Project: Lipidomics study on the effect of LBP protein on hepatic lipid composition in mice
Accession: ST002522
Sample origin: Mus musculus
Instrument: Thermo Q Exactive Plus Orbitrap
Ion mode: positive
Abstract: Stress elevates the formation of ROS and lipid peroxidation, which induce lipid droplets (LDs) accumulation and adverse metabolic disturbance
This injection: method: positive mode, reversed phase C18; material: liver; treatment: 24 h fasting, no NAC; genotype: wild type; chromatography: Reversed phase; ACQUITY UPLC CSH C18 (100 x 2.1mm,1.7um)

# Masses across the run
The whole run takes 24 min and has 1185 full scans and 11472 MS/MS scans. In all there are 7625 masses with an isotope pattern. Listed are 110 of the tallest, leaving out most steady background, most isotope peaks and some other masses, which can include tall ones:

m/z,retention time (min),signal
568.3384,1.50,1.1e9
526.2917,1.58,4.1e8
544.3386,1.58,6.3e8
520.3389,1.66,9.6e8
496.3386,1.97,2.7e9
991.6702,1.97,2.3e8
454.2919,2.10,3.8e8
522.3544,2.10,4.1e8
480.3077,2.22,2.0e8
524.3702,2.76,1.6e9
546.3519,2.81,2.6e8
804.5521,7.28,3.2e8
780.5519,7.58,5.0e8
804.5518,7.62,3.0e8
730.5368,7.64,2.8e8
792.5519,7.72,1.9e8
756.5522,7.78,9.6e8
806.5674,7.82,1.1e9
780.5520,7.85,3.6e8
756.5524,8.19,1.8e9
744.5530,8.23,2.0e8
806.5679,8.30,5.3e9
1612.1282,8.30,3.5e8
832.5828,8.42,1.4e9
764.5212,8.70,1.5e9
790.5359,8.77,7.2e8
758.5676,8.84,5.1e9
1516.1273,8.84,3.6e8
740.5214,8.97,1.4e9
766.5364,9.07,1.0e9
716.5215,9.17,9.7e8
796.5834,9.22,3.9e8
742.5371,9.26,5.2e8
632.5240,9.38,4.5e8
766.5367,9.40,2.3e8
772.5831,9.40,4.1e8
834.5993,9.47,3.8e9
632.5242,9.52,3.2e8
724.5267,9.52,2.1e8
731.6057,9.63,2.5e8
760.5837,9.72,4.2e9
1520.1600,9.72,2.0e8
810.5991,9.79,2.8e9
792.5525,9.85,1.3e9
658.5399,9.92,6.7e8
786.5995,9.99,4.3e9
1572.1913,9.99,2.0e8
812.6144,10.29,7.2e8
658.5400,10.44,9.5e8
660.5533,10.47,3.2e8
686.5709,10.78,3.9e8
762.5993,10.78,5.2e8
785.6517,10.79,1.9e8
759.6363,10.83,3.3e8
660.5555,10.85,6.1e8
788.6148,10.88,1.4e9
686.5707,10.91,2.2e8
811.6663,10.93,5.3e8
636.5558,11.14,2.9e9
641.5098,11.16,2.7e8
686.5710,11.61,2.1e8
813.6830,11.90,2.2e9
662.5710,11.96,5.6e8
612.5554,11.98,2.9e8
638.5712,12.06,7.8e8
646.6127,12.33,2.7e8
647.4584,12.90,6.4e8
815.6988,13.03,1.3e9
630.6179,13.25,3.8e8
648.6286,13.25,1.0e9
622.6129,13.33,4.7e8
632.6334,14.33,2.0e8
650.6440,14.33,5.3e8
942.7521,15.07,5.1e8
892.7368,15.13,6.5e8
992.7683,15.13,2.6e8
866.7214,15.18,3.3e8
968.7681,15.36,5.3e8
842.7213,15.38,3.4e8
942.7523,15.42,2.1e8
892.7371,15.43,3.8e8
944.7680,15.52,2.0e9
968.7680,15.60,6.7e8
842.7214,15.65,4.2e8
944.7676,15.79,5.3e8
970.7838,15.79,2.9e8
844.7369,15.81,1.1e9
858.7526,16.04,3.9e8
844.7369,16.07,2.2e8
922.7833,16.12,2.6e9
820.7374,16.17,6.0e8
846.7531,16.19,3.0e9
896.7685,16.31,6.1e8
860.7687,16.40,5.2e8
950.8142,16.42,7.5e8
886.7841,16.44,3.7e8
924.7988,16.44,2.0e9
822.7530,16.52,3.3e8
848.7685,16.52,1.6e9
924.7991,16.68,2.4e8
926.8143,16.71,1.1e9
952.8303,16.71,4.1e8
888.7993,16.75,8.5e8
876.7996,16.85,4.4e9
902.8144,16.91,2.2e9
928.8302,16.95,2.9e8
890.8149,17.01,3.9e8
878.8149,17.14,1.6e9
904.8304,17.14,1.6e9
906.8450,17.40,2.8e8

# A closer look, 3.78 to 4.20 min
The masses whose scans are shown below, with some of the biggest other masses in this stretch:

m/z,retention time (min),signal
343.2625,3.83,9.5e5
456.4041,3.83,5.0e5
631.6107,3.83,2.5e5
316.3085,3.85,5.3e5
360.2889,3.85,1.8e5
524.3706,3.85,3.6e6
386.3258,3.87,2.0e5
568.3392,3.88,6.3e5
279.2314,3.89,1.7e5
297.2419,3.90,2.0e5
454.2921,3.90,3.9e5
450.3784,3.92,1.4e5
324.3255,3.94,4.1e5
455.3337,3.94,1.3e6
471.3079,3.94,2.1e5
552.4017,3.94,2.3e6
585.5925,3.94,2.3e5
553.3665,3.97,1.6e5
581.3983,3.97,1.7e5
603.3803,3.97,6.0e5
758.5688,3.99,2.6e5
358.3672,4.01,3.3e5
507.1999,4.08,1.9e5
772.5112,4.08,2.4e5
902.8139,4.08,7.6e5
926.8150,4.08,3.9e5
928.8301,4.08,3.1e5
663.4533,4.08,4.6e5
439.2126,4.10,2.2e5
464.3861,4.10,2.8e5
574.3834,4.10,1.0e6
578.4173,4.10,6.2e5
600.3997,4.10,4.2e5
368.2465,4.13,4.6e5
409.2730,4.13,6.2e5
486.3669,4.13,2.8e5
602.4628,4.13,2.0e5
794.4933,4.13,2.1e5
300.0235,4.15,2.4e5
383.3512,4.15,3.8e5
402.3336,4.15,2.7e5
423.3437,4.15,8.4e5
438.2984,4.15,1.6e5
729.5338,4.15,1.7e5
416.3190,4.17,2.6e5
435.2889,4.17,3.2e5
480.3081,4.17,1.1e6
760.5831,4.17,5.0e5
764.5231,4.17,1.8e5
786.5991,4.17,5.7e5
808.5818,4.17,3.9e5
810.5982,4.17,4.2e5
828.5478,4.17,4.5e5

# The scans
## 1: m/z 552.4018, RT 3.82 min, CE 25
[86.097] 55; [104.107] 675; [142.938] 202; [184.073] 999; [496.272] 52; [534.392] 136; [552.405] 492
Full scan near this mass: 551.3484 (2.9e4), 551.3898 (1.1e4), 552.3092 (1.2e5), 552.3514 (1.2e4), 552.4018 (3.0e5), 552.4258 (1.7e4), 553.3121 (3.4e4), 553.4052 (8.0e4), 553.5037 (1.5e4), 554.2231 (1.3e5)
Fragments are those of a lysophosphatidylcholine. Mass fits LPC 20:0, C28H58NO7P, as [M+H]+.
Peak formulas, by exact mass:
86.097 C5H12N+
104.107 C5H14NO+
184.073 C5H15NO4P+
534.392 C28H57NO6P+ loss of H2O
552.405 C28H59NO7P+ (precursor)

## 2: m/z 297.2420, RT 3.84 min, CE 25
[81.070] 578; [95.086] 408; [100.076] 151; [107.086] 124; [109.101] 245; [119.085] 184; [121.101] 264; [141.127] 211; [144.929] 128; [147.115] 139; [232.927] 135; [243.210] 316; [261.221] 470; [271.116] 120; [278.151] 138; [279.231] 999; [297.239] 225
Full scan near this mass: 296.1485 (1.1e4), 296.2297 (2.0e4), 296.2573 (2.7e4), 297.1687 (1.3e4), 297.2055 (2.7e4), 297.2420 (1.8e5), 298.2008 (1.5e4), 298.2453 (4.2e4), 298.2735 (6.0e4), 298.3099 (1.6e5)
Composition C18H33O3+; not identified further.
Peak formulas, by exact mass:
81.070 C6H9+
95.086 C7H11+
107.086 C8H11+ loss of C10H22O3
109.101 C8H13+ loss of C10H20O3
119.085 C9H11+
121.101 C9H13+ loss of C9H20O3
141.127 C9H17O+ loss of C9H16O2
243.210 C18H27+ loss of 3 H2O
261.221 C18H29O+ loss of 2 H2O
279.231 C18H31O2+ loss of H2O

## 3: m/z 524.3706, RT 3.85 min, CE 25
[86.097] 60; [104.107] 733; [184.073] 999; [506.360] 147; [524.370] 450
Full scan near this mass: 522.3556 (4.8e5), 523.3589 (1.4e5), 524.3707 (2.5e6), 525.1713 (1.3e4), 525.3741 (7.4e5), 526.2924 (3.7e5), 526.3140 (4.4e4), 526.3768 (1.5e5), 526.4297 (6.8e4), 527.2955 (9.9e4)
LPC 18:0, C26H54NO7P, [M+H]+; lysophosphatidylcholine by its class-specific fragments.
Peak formulas, by exact mass:
86.097 C5H12N+
104.107 C5H14NO+
184.073 C5H15NO4P+
506.360 C26H53NO6P+ loss of H2O
524.370 C26H55NO7P+ (precursor)

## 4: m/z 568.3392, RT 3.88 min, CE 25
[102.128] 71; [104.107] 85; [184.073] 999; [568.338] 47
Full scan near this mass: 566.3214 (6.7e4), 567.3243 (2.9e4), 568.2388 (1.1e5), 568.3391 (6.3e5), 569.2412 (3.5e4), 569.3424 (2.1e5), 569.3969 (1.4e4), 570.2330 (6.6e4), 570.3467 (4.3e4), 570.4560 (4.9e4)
lysophosphatidylcholine; LPC 22:6; C30H50NO7P; [M+H]+.
Peak formulas, by exact mass:
102.128 C6H16N+
104.107 C5H14NO+
184.073 C5H15NO4P+
568.338 C30H51NO7P+ (precursor)

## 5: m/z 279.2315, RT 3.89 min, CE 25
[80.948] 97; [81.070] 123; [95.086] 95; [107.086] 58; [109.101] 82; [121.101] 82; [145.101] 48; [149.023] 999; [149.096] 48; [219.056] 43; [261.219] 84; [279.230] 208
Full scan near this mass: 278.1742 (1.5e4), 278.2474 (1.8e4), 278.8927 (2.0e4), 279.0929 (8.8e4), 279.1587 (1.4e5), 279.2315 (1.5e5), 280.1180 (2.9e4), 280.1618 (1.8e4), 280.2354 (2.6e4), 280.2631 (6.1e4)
Composition C18H31O2+; not identified further. The spectrum may be mixed.

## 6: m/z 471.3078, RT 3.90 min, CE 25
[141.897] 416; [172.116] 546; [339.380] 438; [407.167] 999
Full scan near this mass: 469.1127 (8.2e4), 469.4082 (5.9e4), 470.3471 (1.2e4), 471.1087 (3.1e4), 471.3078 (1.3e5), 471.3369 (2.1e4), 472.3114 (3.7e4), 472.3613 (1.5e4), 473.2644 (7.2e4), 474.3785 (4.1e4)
Best ion formula, uncertain: C24H48KO6+. Another ion of the same compound would help confirm this.

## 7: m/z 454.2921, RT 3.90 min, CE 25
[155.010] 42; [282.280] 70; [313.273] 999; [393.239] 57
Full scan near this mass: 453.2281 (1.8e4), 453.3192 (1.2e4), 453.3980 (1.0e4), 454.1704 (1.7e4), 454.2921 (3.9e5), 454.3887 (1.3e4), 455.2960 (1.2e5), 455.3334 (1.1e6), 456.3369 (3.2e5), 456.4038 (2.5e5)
lysophosphatidylethanolamine; LPE 16:0; C21H44NO7P; [M+H]+. Branching and the place of the chain on the backbone are not determined.
Peak formulas, by exact mass:
155.010 C3H8O5P+
282.280 C18H36NO+ loss of C3H9O6P
393.239 C19H38O6P+ loss of C2H7NO

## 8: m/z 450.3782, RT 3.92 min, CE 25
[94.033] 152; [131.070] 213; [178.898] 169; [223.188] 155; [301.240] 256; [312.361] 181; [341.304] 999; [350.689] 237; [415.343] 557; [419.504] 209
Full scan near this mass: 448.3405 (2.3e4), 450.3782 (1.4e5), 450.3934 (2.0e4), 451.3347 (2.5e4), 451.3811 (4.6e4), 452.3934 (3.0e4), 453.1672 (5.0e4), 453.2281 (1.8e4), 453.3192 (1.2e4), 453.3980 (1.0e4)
Elutes with scan 6, and together they fit one molecule, C24H48O6, as [M+K]+ there and [M+NH4]+ here. That would make the ion C24H52NO6+.

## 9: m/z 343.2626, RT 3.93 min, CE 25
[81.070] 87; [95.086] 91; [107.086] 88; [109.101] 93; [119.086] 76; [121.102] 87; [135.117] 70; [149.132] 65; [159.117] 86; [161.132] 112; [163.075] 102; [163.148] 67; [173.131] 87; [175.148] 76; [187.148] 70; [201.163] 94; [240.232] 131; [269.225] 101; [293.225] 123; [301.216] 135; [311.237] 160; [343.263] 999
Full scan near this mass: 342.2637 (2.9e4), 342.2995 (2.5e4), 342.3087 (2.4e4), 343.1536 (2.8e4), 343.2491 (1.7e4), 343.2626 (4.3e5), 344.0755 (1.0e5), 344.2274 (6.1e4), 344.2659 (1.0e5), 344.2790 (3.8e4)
Composition C23H35O2+; not identified further.
Peak formulas, by exact mass:
81.070 C6H9+
95.086 C7H11+
107.086 C8H11+
109.101 C8H13+
119.086 C9H11+
121.102 C9H13+
135.117 C10H15+
149.132 C11H17+ loss of C12H18O2
159.117 C12H15+ loss of C11H20O2
161.132 C12H17+ loss of C11H18O2
163.075 C10H11O2+ loss of C13H24
163.148 C12H19+ loss of C11H16O2
175.148 C13H19+ loss of C10H16O2
187.148 C14H19+ loss of C9H16O2
301.216 C20H29O2+ loss of C3H6
311.237 C22H31O+ loss of CH4O
343.263 C23H35O2+ (precursor)

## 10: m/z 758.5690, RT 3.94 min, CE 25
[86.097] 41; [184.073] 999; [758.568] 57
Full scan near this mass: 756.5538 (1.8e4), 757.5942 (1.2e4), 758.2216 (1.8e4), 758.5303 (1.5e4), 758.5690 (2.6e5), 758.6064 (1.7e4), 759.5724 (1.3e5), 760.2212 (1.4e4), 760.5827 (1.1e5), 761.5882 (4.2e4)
[M+H]+ of PC 34:2, C42H80NO8P (rule-based lipid annotation).
Peak formulas, by exact mass:
86.097 C5H12N+
184.073 C5H15NO4P+
758.568 C42H81NO8P+ (precursor)

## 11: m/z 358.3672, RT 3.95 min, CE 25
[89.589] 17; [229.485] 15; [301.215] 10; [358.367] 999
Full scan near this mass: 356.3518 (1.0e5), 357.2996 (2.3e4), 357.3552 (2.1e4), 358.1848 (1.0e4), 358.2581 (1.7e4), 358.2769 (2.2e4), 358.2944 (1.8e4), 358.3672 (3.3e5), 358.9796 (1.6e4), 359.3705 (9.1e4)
Best ion formula, uncertain: C22H48NO2+. This scan alone may not settle the call.

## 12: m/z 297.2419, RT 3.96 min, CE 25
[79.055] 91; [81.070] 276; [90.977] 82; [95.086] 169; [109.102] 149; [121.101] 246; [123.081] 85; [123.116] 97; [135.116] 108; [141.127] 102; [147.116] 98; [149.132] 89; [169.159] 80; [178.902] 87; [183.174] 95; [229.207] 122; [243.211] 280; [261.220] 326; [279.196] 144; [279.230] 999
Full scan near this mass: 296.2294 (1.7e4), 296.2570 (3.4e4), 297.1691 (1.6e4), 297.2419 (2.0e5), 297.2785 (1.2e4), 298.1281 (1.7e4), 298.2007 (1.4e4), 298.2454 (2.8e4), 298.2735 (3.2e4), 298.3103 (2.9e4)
Composition C18H33O3+; not identified further.

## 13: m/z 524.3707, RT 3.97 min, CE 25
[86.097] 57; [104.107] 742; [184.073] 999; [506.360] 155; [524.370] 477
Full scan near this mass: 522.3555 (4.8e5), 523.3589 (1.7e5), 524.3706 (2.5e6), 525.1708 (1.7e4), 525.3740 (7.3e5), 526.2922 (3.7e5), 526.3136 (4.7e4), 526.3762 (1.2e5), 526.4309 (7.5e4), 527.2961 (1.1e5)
Fragments are those of a lysophosphatidylcholine. Mass fits LPC 18:0, C26H54NO7P, as [M+H]+.
Peak formulas, by exact mass:
86.097 C5H12N+
104.107 C5H14NO+
184.073 C5H15NO4P+
506.360 C26H53NO6P+ loss of H2O
524.370 C26H55NO7P+ (precursor)

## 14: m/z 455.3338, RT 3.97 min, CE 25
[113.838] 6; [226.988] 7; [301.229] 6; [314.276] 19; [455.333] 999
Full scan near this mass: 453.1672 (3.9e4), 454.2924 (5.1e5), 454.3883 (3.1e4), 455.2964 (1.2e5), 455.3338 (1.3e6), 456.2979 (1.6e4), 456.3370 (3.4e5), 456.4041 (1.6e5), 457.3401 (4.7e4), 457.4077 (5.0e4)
Appears at about the same time as scan 6, and together they fit one molecule, C24H48O6, as [M+K]+ there and [M+Na]+ here. So this ion is probably C24H48NaO6+.

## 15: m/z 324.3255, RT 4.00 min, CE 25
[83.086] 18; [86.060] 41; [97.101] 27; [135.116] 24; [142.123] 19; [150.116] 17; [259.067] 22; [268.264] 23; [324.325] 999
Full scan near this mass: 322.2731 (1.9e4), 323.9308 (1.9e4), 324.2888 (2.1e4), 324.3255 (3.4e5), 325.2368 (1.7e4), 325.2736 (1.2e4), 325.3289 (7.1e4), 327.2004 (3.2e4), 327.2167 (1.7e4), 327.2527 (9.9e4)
Best ion formula, uncertain: C21H42NO+.
Peak formulas, by exact mass:
83.086 C6H11+
86.060 C4H8NO+
97.101 C7H13+
135.116 C10H15+
142.123 C8H16NO+ loss of C13H26
268.264 C17H34NO+ loss of C4H8
324.325 C21H42NO+ (precursor)
Ranked candidates for C21H41NO [M+H]+:
N-octadecylprop-2-enamide, C=CC(=O)NCCCCCCCCCCCCCCCCCC: 0.16
not listed: 0.84

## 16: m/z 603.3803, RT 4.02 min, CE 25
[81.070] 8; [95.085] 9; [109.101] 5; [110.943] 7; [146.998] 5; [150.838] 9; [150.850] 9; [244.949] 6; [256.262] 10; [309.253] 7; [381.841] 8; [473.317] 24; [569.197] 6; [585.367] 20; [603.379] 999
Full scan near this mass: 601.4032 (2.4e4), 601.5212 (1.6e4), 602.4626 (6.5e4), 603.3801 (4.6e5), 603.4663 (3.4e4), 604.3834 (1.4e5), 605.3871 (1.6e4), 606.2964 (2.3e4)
Small ions: 109.101 C8H13+, 95.085 C7H11+, 81.070 C6H9+. Formula: undetermined. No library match.

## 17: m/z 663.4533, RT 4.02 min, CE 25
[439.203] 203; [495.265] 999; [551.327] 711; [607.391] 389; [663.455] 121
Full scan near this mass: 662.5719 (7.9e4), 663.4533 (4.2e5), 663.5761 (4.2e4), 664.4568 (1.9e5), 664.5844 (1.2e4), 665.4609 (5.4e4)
[M+H]+, C42H63O4P, CC(C)(C)c1ccc(OP(=O)(Oc2ccc(C(C)(C)C)cc2C(C)(C)C)Oc2ccc(C(C)(C)C)cc2C(C)(C)C)c(C(C)(C)C)c1, Tris(2,4-di-tert-butylphenyl)phosphate [level 2].
Peak formulas, by exact mass:
439.203 C26H32O4P+
495.265 C30H40O4P+ loss of C12H24
551.327 C34H48O4P+ loss of C8H16
607.391 C38H56O4P+ loss of C4H8
663.455 C42H64O4P+ (precursor)

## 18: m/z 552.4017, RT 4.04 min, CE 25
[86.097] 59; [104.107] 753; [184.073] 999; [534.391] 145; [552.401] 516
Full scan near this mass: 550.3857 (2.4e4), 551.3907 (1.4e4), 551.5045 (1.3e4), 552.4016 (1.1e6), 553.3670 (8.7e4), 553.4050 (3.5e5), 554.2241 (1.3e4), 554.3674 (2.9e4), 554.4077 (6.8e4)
Lipid: LPC 20:0 (C28H58NO7P, [M+H]+).
Peak formulas, by exact mass:
86.097 C5H12N+
104.107 C5H14NO+
184.073 C5H15NO4P+
534.391 C28H57NO6P+ loss of H2O
552.401 C28H59NO7P+ (precursor)

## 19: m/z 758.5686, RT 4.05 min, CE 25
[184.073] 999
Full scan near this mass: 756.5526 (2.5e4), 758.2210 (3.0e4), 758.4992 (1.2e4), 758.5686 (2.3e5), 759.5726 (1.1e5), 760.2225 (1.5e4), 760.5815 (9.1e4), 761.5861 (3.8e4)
[M+H]+ of PC 34:2, C42H80NO8P (rule-based lipid annotation).
Peak formulas, by exact mass:
184.073 C5H15NO4P+

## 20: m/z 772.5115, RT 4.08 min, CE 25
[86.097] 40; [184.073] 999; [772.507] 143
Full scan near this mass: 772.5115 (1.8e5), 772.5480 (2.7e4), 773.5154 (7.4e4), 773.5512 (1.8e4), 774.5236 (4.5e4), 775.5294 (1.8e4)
Best ion formula, uncertain: C41H75NO10P+. Class: Glycerophospholipids.
Peak formulas, by exact mass:
86.097 C5H12N+
184.073 C5H15NO4P+
772.507 C41H75NO10P+ (precursor)

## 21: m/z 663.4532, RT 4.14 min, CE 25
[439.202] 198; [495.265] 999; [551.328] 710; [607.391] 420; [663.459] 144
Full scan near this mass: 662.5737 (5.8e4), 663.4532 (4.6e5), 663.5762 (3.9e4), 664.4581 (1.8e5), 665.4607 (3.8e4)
Putatively Tris(2,4-di-tert-butylphenyl)phosphate (C42H63O4P, [M+H]+): CC(C)(C)c1ccc(OP(=O)(Oc2ccc(C(C)(C)C)cc2C(C)(C)C)Oc2ccc(C(C)(C)C)cc2C(C)(C)C)c(C(C)(C)C)c1.
Peak formulas, by exact mass:
439.202 C26H32O4P+
495.265 C30H40O4P+ loss of C12H24
551.328 C34H48O4P+ loss of C8H16
607.391 C38H56O4P+ loss of C4H8
663.459 C42H64O4P+ (precursor)

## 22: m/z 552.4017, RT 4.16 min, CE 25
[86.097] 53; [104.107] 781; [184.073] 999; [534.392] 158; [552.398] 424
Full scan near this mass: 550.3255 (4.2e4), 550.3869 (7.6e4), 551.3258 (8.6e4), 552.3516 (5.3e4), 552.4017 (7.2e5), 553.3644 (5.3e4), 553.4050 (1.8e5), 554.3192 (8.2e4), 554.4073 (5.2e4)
Lipid: LPC 20:0 (C28H58NO7P, [M+H]+).
Peak formulas, by exact mass:
86.097 C5H12N+
104.107 C5H14NO+
184.073 C5H15NO4P+
534.392 C28H57NO6P+ loss of H2O
552.398 C28H59NO7P+ (precursor)

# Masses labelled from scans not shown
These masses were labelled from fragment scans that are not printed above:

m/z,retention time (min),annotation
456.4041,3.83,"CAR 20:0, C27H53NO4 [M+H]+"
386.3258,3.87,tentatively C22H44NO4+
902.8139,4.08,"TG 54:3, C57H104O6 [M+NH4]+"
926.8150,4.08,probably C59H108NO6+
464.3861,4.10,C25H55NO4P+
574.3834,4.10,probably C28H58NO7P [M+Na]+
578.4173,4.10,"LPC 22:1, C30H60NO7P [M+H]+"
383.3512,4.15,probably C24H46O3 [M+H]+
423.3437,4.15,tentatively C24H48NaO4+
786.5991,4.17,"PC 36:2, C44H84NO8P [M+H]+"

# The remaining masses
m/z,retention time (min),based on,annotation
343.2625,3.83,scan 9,C23H35O2+
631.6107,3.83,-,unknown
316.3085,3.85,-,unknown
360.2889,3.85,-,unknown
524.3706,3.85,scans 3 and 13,"LPC 18:0, C26H54NO7P [M+H]+"
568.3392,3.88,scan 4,"LPC 22:6, C30H50NO7P [M+H]+"
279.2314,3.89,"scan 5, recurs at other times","probably C18H31O2+ (the spectrum may be mixed) (perhaps background, or a peak's tail)"
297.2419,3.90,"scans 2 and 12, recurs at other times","C18H33O3+ (perhaps background, or a peak's tail)"
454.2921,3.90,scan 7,"LPE 16:0, C21H44NO7P [M+H]+"
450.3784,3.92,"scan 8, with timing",probably [M+NH4]+ of the molecule that gives 455.3337 (tentatively C24H48O6)
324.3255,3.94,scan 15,tentatively C21H42NO+
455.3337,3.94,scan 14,"tentatively C24H48NaO6+, which with 450.3784 and 471.3079 fits [M+Na]+ of C24H48O6"
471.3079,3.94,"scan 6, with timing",probably [M+K]+ of the molecule that gives 455.3337 (tentatively C24H48O6)
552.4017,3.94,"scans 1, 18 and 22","LPC 20:0, C28H58NO7P [M+H]+"
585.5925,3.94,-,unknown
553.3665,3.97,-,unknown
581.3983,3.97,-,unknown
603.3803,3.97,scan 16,unknown
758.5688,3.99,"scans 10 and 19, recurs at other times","PC 34:2, C42H80NO8P [M+H]+ (perhaps background, or a peak's tail)"
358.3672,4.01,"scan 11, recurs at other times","tentatively C22H48NO2+ (perhaps background, or a peak's tail)"
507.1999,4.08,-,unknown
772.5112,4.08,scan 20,tentatively C41H75NO10P+
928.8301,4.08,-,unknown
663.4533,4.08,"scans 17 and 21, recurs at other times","putatively Tris(2,4-di-tert-butylphenyl)phosphate, C42H63O4P [M+H]+, usually a lab contaminant (perhaps background, or a peak's tail)"
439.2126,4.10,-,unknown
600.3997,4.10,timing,probably [M+Na]+ of the molecule that gives 578.4173 (LPC 22:1)
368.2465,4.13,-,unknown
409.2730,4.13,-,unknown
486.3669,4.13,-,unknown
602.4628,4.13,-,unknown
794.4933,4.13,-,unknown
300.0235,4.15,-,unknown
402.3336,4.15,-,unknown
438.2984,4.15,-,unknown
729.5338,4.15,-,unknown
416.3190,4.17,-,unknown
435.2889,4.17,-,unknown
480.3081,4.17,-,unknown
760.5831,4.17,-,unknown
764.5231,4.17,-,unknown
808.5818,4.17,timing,probably [M+Na]+ of the molecule that gives 786.5991 (PC 36:2)
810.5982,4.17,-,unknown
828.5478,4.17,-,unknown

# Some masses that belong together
- At 3.94 min, 3 masses probably come from one molecule, C24H48O6: 455.3337 [M+Na]+, 450.3784 [M+NH4]+ and 471.3079 [M+K]+.
- At 4.10 min, 2 masses probably come from one molecule, LPC 22:1 (C30H60NO7P): 578.4173 [M+H]+ and 600.3997 [M+Na]+.
- At 4.17 min, 2 masses probably come from one molecule, PC 36:2 (C44H84NO8P): 786.5991 [M+H]+ and 808.5818 [M+Na]+.